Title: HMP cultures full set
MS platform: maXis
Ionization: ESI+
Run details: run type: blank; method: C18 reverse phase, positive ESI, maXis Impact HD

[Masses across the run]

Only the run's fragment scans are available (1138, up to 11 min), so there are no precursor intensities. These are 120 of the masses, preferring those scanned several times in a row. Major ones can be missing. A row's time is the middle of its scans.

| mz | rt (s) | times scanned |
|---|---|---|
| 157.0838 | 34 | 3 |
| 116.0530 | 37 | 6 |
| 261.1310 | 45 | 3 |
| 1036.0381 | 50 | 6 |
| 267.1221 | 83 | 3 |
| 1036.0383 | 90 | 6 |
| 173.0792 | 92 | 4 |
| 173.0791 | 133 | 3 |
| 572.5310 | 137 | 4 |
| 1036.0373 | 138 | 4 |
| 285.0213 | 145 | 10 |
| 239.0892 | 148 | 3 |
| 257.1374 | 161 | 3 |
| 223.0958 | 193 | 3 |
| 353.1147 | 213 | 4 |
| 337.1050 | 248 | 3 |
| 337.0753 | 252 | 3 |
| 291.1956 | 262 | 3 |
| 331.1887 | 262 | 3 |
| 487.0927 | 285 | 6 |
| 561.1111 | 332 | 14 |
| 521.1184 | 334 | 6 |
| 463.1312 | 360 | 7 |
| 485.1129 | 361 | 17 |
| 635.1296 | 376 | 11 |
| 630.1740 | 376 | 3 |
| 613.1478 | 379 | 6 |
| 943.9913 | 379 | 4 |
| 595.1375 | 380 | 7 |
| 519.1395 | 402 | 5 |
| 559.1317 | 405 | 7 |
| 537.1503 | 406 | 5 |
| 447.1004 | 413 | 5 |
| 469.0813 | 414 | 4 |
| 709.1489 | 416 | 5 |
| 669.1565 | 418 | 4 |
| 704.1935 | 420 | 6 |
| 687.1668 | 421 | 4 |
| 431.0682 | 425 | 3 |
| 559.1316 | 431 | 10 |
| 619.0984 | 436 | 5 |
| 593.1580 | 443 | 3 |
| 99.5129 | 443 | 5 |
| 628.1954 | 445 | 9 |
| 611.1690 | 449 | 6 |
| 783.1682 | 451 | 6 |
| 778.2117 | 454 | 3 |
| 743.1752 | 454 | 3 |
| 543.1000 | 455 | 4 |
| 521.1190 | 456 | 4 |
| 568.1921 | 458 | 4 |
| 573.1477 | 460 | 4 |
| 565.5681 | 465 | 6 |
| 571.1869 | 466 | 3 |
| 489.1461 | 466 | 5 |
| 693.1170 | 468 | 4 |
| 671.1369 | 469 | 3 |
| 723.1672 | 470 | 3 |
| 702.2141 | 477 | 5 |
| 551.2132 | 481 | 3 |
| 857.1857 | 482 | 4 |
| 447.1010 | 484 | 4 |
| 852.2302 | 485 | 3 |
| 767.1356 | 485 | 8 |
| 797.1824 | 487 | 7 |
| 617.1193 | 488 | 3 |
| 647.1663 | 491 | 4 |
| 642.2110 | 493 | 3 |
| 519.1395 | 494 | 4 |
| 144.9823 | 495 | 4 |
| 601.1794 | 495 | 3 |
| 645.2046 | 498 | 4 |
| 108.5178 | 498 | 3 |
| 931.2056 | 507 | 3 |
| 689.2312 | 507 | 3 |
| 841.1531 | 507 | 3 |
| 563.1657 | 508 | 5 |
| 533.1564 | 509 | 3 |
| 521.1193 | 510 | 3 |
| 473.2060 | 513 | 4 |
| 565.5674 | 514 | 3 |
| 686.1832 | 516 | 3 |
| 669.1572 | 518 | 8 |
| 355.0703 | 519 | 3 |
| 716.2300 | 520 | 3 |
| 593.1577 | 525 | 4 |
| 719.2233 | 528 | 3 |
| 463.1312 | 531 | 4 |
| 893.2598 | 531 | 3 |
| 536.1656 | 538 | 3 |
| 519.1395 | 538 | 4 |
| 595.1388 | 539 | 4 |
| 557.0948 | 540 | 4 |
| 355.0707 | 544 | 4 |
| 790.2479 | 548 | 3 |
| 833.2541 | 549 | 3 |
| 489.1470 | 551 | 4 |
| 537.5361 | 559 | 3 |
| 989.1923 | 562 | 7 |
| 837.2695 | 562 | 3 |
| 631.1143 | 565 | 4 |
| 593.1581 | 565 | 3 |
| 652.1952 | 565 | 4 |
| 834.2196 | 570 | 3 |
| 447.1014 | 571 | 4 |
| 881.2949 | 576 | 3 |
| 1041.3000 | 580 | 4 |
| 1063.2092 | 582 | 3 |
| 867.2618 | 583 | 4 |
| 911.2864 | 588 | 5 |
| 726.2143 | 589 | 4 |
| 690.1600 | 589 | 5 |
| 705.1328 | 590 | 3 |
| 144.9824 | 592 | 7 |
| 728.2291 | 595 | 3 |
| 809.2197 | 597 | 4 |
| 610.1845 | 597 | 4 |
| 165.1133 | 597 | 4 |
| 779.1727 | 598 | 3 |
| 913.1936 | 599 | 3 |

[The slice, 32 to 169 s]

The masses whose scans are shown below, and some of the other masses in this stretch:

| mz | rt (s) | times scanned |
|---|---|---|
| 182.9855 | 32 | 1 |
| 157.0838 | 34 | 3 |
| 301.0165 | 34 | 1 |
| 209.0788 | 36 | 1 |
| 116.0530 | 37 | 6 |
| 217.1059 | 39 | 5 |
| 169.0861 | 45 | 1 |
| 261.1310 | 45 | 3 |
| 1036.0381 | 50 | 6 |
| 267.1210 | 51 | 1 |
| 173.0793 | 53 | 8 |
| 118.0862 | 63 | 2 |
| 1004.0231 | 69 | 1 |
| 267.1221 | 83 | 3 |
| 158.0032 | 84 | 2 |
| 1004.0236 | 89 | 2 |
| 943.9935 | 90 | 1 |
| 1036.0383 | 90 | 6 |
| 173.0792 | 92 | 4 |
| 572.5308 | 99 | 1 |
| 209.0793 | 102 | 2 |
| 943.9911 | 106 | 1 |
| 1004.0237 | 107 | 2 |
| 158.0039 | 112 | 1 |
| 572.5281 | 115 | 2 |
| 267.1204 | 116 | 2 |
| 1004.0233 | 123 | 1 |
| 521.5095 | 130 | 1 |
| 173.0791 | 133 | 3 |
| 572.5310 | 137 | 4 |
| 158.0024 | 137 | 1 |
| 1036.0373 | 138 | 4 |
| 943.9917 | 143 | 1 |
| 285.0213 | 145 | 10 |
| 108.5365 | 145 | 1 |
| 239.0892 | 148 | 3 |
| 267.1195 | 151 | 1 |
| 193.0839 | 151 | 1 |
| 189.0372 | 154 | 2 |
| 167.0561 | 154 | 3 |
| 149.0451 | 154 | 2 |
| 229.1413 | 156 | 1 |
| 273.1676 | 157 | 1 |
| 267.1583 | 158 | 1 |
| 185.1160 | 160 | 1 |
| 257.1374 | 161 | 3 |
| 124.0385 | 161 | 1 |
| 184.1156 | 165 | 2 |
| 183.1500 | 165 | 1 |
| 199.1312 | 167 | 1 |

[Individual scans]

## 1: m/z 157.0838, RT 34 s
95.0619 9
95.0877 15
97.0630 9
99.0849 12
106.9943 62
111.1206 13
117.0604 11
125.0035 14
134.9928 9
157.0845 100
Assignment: Tentative composition C6H14NaO3+. The call may need more than this one scan. Some main peaks are unassigned, so the spectrum may be mixed.

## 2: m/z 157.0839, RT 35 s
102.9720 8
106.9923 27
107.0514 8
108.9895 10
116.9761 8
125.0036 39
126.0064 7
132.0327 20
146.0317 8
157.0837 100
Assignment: Tentative composition C6H14NaO3+. The call may need more than this one scan.

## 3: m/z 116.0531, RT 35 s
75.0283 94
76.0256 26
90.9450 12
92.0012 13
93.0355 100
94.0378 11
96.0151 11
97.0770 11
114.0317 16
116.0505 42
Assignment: The ion is C5H10NS+. A better scan would help confirm this. Some main peaks are unassigned, so the spectrum may be mixed.

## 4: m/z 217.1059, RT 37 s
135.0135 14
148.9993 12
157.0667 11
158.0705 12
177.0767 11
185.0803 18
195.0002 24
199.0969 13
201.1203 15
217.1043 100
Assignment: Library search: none. No confident formula. Losses from the precursor: CH4O to 185.0803.

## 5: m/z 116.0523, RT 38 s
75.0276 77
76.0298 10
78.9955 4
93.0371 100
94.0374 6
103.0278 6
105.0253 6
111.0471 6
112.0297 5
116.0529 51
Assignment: Tentative composition C5H10NS+. A better scan would help confirm this.

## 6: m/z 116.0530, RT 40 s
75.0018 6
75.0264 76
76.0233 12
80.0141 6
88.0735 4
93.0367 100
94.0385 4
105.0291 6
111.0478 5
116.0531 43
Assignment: The ion is C5H10NS+. A better scan would help confirm this.

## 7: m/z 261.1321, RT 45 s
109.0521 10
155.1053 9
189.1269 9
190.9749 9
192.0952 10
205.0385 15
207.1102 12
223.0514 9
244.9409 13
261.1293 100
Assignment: Tentative composition C11H18N4NaO2+. This ion alone may not settle the call.

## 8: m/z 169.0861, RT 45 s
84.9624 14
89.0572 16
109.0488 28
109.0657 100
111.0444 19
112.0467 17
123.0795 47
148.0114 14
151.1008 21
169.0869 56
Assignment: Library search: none. No confident formula. Losses from the precursor: CH2O2 to 123.0795, C2H4O2 to 109.0657. Fragments with one fitting formula: 111.0444 C6H7O2+, 109.0657 C7H9O+.

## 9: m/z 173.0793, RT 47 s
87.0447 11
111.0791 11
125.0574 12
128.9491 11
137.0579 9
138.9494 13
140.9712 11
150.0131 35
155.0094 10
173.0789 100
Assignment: Tentative composition C6H14NaO4+. The call may need more than this one scan.

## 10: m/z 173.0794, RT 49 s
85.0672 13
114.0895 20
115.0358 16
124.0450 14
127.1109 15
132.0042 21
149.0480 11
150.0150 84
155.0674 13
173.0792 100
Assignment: Tentative composition C6H14NaO4+. The call may need more than this one scan. Some main peaks are unassigned, so the spectrum may be mixed.

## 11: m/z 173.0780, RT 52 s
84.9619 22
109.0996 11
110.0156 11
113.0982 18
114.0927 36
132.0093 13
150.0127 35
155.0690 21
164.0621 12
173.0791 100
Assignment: Tentative composition C6H14NaO4+. The call may need more than this one scan. Some main peaks are unassigned, so the spectrum may be mixed.

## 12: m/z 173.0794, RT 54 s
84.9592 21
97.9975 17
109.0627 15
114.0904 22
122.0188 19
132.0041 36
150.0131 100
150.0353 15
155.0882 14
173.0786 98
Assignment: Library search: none. No confident formula. Losses from the precursor: CH2O2 + H2O to 109.0627.

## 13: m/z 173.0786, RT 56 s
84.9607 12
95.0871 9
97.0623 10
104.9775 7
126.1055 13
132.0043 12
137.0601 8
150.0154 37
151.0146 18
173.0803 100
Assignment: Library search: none. No confident formula.

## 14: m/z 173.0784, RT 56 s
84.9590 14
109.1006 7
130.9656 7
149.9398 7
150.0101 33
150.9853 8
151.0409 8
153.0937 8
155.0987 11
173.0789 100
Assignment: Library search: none. No confident formula.

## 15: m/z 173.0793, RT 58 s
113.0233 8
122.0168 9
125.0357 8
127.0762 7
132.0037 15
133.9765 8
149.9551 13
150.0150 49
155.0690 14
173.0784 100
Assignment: Tentative composition C6H14NaO4+. The call may need more than this one scan.

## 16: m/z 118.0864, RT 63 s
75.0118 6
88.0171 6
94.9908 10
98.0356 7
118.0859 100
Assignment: The ion is C5H12NO2+.

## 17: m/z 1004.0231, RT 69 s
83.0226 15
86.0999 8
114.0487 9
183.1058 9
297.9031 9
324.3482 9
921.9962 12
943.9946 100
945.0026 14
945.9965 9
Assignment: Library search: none. No confident formula. Losses from the precursor: C2H4O2 to 943.9946. Fragments with one fitting formula: 83.0226 C3H3N2O+.

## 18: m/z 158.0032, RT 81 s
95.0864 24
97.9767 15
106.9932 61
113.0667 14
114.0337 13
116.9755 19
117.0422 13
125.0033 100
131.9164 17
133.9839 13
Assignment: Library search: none. No confident formula.

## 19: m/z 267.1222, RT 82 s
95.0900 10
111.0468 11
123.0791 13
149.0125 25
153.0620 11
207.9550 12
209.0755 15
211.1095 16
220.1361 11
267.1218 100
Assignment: Tentative composition C12H20NaO5+. The call may need more than this one scan.

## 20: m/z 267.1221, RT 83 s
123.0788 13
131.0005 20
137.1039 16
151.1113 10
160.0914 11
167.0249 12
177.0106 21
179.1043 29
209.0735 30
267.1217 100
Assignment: Tentative composition C12H20NaO5+. The call may need more than this one scan.

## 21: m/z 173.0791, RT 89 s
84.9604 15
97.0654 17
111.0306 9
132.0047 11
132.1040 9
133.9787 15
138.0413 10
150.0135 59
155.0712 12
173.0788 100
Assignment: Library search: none. No confident formula. Losses from the precursor: H2O + NH3 to 138.0413.

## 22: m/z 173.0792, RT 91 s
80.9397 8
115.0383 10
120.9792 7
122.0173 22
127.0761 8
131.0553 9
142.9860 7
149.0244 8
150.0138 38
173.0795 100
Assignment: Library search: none. No confident formula. Fragments with one fitting formula: 115.0383 C5H7O3+.

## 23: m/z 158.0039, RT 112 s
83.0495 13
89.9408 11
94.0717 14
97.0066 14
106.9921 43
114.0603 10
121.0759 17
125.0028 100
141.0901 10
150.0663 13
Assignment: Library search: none. No confident formula. Losses from the precursor: C5H8 to 89.9408.

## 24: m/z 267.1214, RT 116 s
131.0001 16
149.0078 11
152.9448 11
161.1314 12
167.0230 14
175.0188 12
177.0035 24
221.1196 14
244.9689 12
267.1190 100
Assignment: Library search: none. No confident formula.

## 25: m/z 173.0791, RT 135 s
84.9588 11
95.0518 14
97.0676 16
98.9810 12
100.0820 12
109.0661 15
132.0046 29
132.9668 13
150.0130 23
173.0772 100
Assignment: Tentative composition C6H14NaO4+. The call may need more than this one scan. Some main peaks are unassigned, so the spectrum may be mixed.

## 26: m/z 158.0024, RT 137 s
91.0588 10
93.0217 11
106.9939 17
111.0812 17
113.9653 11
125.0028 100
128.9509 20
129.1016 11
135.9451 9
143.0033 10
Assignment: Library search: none. No confident formula.

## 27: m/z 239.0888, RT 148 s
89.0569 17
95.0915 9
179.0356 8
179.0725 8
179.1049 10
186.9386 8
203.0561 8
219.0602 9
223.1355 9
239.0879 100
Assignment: Tentative composition C10H16NaO5+.

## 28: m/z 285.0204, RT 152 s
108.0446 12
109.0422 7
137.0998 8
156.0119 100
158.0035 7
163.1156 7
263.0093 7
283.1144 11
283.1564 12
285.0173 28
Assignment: Tentatively Sulfachloropyridazine, Nc1ccc(S(=O)(=O)Nc2ccc(Cl)nn2)cc1 (C10H9ClN4O2S, [M+H]+). Likely class: Benzene and substituted derivatives.
Structure candidates for C10H9ClN4O2S [M+H]+, most likely first: 0.58 Sulfachloropyridazine, Nc1ccc(S(=O)(=O)Nc2ccc(Cl)nn2)cc1; 0.34 Sulfaclozine, Nc1ccc(S(=O)(=O)Nc2cncc(Cl)n2)cc1; 0.08 other
Peak assignments: m/z 285.0173 C10H10ClN4O2S+ precursor; m/z 156.0119 C6H6NO2S+ loss of C4H4ClN3; m/z 108.0446 C6H6NO+ loss of C4H4ClN3OS

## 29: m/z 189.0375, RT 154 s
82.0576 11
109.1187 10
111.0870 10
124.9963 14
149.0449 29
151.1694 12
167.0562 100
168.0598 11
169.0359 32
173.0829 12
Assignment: Reads as siloxane background ion. A better scan would help confirm this.

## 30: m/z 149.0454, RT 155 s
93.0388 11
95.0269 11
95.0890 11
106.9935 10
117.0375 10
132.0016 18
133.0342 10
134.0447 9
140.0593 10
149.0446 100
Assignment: Tentative composition C5H9O5+. A better scan would help confirm this.

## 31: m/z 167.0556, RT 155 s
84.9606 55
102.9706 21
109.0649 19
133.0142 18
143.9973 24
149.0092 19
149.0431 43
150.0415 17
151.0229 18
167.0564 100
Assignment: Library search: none. No confident formula.

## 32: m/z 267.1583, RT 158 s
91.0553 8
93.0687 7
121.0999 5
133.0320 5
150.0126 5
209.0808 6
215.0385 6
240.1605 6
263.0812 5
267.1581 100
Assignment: C15H23O4+; most likely C15H22O4 as [M+H]+. No structure assigned.

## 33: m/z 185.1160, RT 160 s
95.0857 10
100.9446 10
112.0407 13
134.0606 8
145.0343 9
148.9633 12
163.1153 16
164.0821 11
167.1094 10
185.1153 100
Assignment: Tentative composition C10H17O3+. The call may need more than this one scan.

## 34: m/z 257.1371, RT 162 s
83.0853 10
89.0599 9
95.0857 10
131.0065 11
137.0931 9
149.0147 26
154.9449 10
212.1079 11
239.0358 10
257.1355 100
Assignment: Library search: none. No confident formula. Fragments with one fitting formula: 95.0857 C7H11+, 89.0599 C4H9O2+, 83.0853 C6H11+. Often a marker: 89.0599 (polyethylene glycol unit); isomers are possible.

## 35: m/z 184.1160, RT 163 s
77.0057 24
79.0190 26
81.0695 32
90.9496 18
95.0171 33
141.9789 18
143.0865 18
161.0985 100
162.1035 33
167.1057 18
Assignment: Tentative composition C10H18NS+. A better scan would help confirm this. Some main peaks are unassigned, so the spectrum may be mixed.

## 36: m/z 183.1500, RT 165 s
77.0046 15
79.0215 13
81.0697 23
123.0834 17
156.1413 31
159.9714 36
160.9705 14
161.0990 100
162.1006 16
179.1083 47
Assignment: Tentative composition C10H19N2O+. A better scan would help confirm this. Some main peaks are unassigned, so the spectrum may be mixed.

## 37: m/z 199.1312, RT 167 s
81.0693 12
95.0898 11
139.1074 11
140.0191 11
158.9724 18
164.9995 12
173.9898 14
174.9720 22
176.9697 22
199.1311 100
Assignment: Tentative composition C11H19O3+. The call may need more than this one scan. Some main peaks are unassigned, so the spectrum may be mixed.

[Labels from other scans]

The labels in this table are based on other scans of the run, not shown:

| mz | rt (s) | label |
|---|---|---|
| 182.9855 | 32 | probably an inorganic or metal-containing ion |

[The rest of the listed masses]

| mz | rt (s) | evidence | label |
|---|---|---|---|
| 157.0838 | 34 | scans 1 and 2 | tentatively C6H14NaO3+ (the spectrum may be mixed) |
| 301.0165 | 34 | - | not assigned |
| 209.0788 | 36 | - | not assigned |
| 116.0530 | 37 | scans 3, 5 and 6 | probably C5H10NS+ (the spectrum may be mixed) |
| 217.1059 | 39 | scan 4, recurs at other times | not assigned (perhaps background, or a peak's tail) |
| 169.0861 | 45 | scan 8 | not assigned |
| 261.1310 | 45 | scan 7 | tentatively C11H18N4NaO2+ |
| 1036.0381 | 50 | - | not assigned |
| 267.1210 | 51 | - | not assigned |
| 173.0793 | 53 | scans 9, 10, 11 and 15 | tentatively C6H14NaO4+ |
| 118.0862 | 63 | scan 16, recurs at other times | probably C5H12NO2+ (perhaps background, or a peak's tail) |
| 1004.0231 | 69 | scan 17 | not assigned |
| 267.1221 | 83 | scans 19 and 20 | tentatively C12H20NaO5+ |
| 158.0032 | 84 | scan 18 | not assigned |
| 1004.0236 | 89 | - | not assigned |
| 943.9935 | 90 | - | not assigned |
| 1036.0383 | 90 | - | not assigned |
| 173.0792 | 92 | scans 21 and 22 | not assigned |
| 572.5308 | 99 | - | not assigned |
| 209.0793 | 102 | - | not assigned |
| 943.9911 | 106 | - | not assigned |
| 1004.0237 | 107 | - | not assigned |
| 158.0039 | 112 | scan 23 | not assigned |
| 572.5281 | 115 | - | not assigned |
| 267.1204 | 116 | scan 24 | not assigned |
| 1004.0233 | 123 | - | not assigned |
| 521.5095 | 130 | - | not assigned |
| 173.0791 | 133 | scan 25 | tentatively C6H14NaO4+ (the spectrum may be mixed) |
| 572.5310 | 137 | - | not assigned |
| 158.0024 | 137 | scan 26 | not assigned |
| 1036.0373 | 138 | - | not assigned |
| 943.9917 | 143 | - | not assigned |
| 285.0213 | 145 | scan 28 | tentatively Sulfachloropyridazine, C10H9ClN4O2S [M+H]+, often an added standard |
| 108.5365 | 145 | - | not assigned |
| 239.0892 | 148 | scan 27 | tentatively C10H16NaO5+ |
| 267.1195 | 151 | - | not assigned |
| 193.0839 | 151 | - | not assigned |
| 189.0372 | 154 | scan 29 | probably a siloxane background ion |
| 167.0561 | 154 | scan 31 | not assigned |
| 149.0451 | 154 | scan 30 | tentatively C5H9O5+ |
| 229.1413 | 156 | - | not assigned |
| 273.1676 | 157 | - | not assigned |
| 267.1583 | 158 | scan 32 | probably C15H22O4 [M+H]+ |
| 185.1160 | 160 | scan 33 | tentatively C10H17O3+ |
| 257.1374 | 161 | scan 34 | not assigned |
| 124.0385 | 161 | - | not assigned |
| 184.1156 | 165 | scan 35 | tentatively C10H18NS+ (the spectrum may be mixed) |
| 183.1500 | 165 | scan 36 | tentatively C10H19N2O+ (the spectrum may be mixed) |
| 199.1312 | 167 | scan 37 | tentatively C11H19O3+ (the spectrum may be mixed) |